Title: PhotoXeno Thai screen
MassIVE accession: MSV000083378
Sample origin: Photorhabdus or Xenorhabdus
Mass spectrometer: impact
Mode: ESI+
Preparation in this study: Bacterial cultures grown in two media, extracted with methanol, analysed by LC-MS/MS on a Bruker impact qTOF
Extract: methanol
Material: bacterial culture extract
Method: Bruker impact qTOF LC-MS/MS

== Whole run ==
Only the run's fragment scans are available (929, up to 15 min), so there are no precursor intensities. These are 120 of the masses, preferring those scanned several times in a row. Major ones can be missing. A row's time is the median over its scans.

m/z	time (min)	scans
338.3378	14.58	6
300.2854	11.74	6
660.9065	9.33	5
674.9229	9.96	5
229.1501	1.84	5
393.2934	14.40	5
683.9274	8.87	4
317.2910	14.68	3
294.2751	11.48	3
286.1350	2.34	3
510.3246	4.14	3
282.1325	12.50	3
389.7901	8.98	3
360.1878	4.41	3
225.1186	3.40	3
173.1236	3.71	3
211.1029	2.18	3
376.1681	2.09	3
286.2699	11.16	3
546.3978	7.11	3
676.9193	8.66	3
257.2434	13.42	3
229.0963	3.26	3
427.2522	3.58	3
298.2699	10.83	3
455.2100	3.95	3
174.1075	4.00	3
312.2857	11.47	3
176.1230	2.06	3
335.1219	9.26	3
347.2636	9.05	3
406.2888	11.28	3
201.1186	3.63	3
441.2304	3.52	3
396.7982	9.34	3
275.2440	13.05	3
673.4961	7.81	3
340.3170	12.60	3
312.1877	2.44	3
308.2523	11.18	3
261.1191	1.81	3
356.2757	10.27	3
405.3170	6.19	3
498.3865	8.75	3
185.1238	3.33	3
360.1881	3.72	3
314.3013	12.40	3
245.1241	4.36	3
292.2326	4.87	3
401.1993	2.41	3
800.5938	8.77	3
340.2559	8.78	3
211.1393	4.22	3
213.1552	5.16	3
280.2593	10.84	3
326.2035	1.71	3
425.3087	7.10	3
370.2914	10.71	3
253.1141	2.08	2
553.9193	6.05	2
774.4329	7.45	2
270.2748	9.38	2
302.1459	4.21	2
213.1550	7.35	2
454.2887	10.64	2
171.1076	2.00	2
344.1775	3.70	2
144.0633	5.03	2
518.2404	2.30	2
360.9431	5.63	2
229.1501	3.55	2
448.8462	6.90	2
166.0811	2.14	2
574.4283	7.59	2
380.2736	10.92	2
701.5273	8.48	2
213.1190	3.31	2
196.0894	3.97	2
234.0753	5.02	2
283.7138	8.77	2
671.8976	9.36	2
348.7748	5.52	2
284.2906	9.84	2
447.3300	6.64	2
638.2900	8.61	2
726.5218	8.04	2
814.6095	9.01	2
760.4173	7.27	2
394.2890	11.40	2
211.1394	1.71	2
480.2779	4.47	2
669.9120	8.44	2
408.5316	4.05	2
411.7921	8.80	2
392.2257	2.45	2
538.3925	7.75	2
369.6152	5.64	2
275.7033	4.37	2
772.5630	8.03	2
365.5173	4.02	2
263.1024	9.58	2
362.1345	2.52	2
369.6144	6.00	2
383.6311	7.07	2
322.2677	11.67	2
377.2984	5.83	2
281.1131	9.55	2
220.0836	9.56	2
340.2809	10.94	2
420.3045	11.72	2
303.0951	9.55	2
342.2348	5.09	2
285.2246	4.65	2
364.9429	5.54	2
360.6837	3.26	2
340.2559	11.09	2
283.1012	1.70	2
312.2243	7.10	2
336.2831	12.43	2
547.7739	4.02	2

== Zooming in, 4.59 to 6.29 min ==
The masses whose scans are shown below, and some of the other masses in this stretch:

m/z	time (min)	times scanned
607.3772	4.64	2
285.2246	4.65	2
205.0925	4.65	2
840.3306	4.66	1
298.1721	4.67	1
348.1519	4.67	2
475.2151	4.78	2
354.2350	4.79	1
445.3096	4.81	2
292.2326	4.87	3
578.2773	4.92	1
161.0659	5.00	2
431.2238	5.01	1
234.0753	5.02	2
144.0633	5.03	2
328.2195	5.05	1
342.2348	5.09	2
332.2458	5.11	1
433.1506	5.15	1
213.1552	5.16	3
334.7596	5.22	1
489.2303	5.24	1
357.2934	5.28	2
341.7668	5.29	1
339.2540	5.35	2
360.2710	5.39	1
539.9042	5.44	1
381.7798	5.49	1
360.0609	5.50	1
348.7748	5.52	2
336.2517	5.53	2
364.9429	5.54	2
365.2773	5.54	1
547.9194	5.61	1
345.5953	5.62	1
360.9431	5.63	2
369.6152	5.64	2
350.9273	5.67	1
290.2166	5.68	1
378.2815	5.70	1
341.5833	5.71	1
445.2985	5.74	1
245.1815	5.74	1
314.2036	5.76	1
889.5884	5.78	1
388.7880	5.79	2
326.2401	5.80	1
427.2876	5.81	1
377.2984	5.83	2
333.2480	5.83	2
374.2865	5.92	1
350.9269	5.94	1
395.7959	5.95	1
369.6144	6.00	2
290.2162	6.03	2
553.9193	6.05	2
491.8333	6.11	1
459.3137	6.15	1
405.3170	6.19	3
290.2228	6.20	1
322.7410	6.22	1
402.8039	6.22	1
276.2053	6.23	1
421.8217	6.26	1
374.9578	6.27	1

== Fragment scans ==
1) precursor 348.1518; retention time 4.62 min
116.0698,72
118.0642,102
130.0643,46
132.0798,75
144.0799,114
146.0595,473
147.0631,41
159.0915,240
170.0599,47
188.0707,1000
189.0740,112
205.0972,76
C17H22N3O5+; most likely C17H21N3O5 as [M+H]+. No structure assigned. Class: Carboxylic acids and derivatives.
Peak assignments:
  205.0972 C11H13N2O2+
  188.0707 C11H10NO2+
  170.0599 C11H8NO+
  159.0915 C10H11N2+
  146.0595 C9H8NO+
  144.0799 C10H10N+
  132.0798 C9H10N+
  130.0643 C9H8N+
  118.0642 C8H8N+
  116.0698 C5H10NO2+

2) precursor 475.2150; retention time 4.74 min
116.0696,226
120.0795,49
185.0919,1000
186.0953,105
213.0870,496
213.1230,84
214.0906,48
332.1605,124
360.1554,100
C23H31N4O7+; most likely C23H30N4O7 as [M+H]+. No structure assigned. Class: Polypeptides.
Possible structures for C23H30N4O7 [M+H]+ (probability):
  NC(CC(=O)O)C(=O)N1CCCC1C(=O)NC(Cc1ccccc1)C(=O)N1CCCC1C(=O)O (in silico): 0.13
  not listed: 0.87
Peak assignments:
  360.1554 C18H22N3O5+
  213.1230 C10H17N2O3+
  213.0870 C9H13N2O4+
  185.0919 C8H13N2O3+
  120.0795 C8H10N+
  116.0696 C5H10NO2+

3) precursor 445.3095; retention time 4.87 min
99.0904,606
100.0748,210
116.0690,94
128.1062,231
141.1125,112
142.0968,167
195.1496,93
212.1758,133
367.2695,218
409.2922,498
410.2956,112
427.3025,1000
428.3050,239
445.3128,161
Composition C20H41N6O5+; not identified further. Another ion of the same compound would help confirm this.
Peak assignments:
  445.3128 precursor
  427.3025 C20H39N6O4+
  409.2922 C20H37N6O3+
  367.2695 C19H35N4O3+
  195.1496 C11H19N2O+
  142.0968 C6H12N3O+
  141.1125 C6H13N4+
  128.1062 C7H14NO+
  116.0690 C5H10NO2+
  100.0748 C5H10NO+
  99.0904 C5H11N2+

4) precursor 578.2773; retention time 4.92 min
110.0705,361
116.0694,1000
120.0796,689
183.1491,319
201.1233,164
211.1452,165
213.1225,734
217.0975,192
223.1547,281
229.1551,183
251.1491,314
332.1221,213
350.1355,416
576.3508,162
C27H40N5O9+; most likely C27H39N5O9 as [M+H]+. No structure assigned. Class: Polypeptides.
Peak assignments:
  350.1355 C16H20N3O6+
  213.1225 C10H17N2O3+
  201.1233 C9H17N2O3+
  183.1491 C10H19N2O+
  120.0796 C8H10N+
  116.0694 C5H10NO2+
  110.0705 C5H8N3+

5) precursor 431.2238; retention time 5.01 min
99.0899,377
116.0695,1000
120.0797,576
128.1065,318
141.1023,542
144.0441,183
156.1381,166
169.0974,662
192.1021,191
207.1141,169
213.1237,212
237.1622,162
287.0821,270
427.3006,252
C22H31N4O5+; most likely C22H30N4O5 as [M+H]+. No structure assigned. Class: Polypeptides.
Peak assignments:
  237.1622 C18H21+
  207.1141 C16H15+
  192.1021 C11H14NO2+
  169.0974 C8H13N2O2+
  156.1381 C9H18NO+
  144.0441 C9H6NO+
  141.1023 C7H13N2O+
  128.1065 C7H14NO+
  120.0797 C8H10N+
  116.0695 C5H10NO2+
  99.0899 C5H11N2+

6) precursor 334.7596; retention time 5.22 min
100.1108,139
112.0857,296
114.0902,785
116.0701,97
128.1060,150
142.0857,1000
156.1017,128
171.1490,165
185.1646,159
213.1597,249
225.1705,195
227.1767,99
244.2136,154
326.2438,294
Small ions: 116.0701 C5H10NO2+, 100.1108 C6H14N+.

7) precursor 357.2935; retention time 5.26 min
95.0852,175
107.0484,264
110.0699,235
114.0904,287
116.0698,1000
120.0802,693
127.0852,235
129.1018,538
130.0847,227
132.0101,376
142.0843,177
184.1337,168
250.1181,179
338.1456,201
Small ions: 116.0698 C5H10NO2+.

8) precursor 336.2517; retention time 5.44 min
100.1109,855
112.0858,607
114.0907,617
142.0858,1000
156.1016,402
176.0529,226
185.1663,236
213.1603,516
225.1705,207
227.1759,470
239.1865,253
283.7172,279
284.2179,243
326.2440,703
C20H34NO3+; most likely C20H33NO3 as [M+H]+. No structure assigned.
Possible structures for C20H33NO3 [M+H]+ (probability):
  Oxeladin, CCN(CC)CCOCCOC(=O)C(CC)(CC)c1ccccc1: 0.25
  CCCCCCCCCCCNC(Cc1ccc(O)cc1)C(=O)O: 0.06
  not listed: 0.69
Peak assignments:
  284.2179 C16H30NO3+
  227.1759 C17H23+
  156.1016 C8H14NO2+
  142.0858 C7H12NO2+
  114.0907 C6H12NO+
  100.1109 C6H14N+

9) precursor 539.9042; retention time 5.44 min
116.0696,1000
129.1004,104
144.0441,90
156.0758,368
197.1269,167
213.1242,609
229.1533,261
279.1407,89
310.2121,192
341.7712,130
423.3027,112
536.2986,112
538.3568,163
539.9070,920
Small ions: 116.0696 C5H10NO2+.

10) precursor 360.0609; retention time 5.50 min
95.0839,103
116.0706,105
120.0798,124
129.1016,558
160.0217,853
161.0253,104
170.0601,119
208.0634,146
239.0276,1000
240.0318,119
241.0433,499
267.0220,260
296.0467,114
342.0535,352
C16H14N3O5S+; most likely C16H13N3O5S as [M+H]+. No structure assigned. Class: Carboxylic acids and derivatives.
Possible structures for C16H13N3O5S [M+H]+ (probability):
  Indolokine A8, O=C(O)CNC(=O)C1=NC(C(=O)O)=C(c2c[nH]c3ccccc23)SC1: 0.49
  not listed: 0.51
Peak assignments:
  342.0535 C16H12N3O4S+
  296.0467 C15H10N3O2S+
  241.0433 C13H9N2OS+
  239.0276 C13H7N2OS+
  120.0798 C8H10N+

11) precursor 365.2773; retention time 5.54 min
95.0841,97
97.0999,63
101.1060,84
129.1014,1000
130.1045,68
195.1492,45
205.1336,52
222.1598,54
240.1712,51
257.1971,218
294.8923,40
Small ions: 101.1060 C5H13N2+, 97.0999 C7H13+. Formula candidates: C21H37N2O3+, score 0.39.

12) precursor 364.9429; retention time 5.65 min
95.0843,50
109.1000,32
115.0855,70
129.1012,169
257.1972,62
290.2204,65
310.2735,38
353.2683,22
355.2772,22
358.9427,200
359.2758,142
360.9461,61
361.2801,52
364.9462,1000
Small ions: 115.0855 C5H11N2O+.

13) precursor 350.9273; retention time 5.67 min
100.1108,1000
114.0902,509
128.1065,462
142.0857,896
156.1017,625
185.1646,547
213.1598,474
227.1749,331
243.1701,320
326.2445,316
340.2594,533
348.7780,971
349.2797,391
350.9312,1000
Small ions: 100.1108 C6H14N+.

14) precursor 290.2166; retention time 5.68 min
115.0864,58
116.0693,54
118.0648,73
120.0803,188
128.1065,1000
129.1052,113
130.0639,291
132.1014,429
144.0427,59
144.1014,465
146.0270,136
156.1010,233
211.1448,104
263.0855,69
Small ions: 116.0693 C5H10NO2+, 115.0864 C5H11N2O+.

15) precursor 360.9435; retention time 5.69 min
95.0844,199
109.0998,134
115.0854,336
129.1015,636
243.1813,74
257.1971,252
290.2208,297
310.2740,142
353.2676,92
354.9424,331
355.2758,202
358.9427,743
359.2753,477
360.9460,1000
Small ions: 115.0854 C5H11N2O+.

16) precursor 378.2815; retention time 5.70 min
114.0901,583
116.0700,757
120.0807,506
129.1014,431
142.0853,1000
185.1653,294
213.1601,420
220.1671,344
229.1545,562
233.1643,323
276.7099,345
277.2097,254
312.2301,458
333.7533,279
Small ions: 116.0700 C5H10NO2+. Formula candidates: C19H40NO6+, score 0.18.

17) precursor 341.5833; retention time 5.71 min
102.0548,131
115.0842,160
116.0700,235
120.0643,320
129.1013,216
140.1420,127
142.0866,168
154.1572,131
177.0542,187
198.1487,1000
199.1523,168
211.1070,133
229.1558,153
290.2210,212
Small ions: 140.1420 C9H18N+, 120.0643 C4H10NO3+, 116.0700 C5H10NO2+, 115.0842 C5H11N2O+, 102.0548 C4H8NO2+.

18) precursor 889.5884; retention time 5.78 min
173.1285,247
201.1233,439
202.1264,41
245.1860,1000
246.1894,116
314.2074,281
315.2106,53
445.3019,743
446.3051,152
Composition C42H81N8O12+; not identified further.
Peak assignments:
  201.1233 C9H17N2O3+
  173.1285 C8H17N2O2+

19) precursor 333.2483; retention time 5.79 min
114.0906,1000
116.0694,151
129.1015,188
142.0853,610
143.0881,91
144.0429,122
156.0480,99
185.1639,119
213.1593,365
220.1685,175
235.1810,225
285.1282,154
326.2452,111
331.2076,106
Small ions: 116.0694 C5H10NO2+. Formula candidates: C15H33N4O4+, score 0.17.

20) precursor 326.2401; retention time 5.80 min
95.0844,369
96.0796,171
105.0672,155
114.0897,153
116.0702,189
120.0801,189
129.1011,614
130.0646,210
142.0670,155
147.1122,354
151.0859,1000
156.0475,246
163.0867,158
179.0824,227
Small ions: 116.0702 C5H10NO2+. Formula candidates: C17H32N3O3+, score 0.09.

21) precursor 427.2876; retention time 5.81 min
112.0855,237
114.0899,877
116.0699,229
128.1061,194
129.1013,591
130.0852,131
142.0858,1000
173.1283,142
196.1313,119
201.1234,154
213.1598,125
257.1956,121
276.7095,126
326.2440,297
Composition C21H39N4O5+; not identified further. Another ion of the same compound would help confirm this.
Peak assignments:
  326.2440 C17H32N3O3+
  257.1956 C12H25N4O2+
  213.1598 C11H21N2O2+
  201.1234 C9H17N2O3+
  196.1313 C11H18NO2+
  173.1283 C8H17N2O2+
  142.0858 C7H12NO2+
  130.0852 C6H12NO2+
  128.1061 C7H14NO+
  116.0699 C5H10NO2+
  114.0899 C6H12NO+
  112.0855 C5H10N3+

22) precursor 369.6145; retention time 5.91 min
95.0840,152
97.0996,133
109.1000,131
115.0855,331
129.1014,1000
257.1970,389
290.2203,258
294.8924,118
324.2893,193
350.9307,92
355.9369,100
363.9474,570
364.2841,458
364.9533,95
Small ions: 115.0855 C5H11N2O+, 97.0996 C7H13+.

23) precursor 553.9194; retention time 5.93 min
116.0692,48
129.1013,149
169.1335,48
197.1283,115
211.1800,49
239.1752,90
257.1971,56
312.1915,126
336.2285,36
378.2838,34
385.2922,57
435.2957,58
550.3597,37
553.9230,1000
Small ions: 116.0692 C5H10NO2+.

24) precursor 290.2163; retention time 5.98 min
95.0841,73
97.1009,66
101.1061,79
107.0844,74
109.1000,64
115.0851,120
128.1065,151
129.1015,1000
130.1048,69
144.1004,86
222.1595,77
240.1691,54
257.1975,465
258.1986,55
Small ions: 115.0851 C5H11N2O+, 101.1061 C5H13N2+, 97.1009 C7H13+.

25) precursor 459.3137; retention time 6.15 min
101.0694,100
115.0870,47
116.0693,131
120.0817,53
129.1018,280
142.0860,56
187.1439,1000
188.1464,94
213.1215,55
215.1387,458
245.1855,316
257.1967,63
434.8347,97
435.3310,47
C22H43N4O6+; most likely C22H42N4O6 as [M+H]+. No structure assigned.
Peak assignments:
  257.1967 C12H25N4O2+
  245.1855 C12H25N2O3+
  215.1387 C10H19N2O3+
  213.1215 C10H17N2O3+
  187.1439 C9H19N2O2+
  142.0860 C7H12NO2+
  120.0817 C8H10N+
  116.0693 C5H10NO2+
  115.0870 C5H11N2O+
  101.0694 C4H9N2O+

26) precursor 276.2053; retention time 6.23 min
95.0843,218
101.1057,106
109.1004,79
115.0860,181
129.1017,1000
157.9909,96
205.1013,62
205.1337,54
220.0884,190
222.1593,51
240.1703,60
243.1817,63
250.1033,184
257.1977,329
Small ions: 115.0860 C5H11N2O+, 101.1057 C5H13N2+.

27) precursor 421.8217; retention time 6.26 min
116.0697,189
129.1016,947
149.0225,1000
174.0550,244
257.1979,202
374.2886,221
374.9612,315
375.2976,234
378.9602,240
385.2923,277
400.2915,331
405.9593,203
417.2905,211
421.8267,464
Small ions: 116.0697 C5H10NO2+.

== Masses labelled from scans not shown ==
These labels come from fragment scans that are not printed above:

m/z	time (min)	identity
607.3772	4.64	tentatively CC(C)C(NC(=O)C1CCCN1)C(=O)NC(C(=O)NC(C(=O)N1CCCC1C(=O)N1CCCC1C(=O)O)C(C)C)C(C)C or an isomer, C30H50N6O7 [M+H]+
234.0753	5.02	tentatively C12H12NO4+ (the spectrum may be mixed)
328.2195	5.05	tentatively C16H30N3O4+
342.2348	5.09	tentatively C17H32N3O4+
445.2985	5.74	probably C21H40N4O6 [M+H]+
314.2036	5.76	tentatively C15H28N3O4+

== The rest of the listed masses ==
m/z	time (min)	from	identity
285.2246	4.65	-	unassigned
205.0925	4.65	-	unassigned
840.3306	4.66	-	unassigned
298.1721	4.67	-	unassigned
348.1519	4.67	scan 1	probably C17H21N3O5 [M+H]+
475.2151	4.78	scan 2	probably C23H30N4O7 [M+H]+
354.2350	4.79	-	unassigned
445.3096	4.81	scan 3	probably C20H41N6O5+
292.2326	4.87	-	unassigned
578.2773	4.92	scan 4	probably C27H39N5O9 [M+H]+
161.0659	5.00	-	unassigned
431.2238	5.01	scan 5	probably C22H30N4O5 [M+H]+
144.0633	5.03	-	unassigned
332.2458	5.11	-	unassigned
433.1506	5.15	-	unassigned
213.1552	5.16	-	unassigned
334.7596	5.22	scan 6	unassigned
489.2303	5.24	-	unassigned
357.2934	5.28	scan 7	unassigned
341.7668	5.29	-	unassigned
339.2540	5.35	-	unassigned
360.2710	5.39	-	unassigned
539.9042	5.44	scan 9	unassigned
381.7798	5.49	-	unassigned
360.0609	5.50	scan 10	probably C16H13N3O5S [M+H]+
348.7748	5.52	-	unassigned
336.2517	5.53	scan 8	probably C20H33NO3 [M+H]+
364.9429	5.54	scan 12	unassigned
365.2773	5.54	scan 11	unassigned
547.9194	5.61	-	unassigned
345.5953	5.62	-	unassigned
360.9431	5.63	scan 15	unassigned
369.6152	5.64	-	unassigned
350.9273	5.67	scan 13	unassigned
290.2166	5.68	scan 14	unassigned
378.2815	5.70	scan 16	unassigned
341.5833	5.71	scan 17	unassigned
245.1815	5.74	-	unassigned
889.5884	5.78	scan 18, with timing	probably [2M+H]+ of the molecule that gives 445.2985 (C21H40N4O6)
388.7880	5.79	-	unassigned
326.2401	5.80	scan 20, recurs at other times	unassigned (perhaps background, or a peak's tail)
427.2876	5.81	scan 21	probably C21H39N4O5+
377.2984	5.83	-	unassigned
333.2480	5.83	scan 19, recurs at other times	unassigned (perhaps background, or a peak's tail)
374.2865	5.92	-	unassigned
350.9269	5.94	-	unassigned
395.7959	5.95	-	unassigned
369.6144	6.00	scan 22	unassigned
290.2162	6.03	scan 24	unassigned
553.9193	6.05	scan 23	unassigned
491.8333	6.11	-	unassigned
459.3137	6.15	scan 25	probably C22H42N4O6 [M+H]+
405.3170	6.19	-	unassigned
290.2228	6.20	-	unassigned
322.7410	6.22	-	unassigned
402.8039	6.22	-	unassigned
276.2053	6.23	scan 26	unassigned
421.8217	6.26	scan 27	unassigned
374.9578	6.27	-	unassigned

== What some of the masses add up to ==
- At 5.74 min, 2 masses probably come from one molecule, C21H40N4O6: 445.2985 [M+H]+ and 889.5884 [2M+H]+.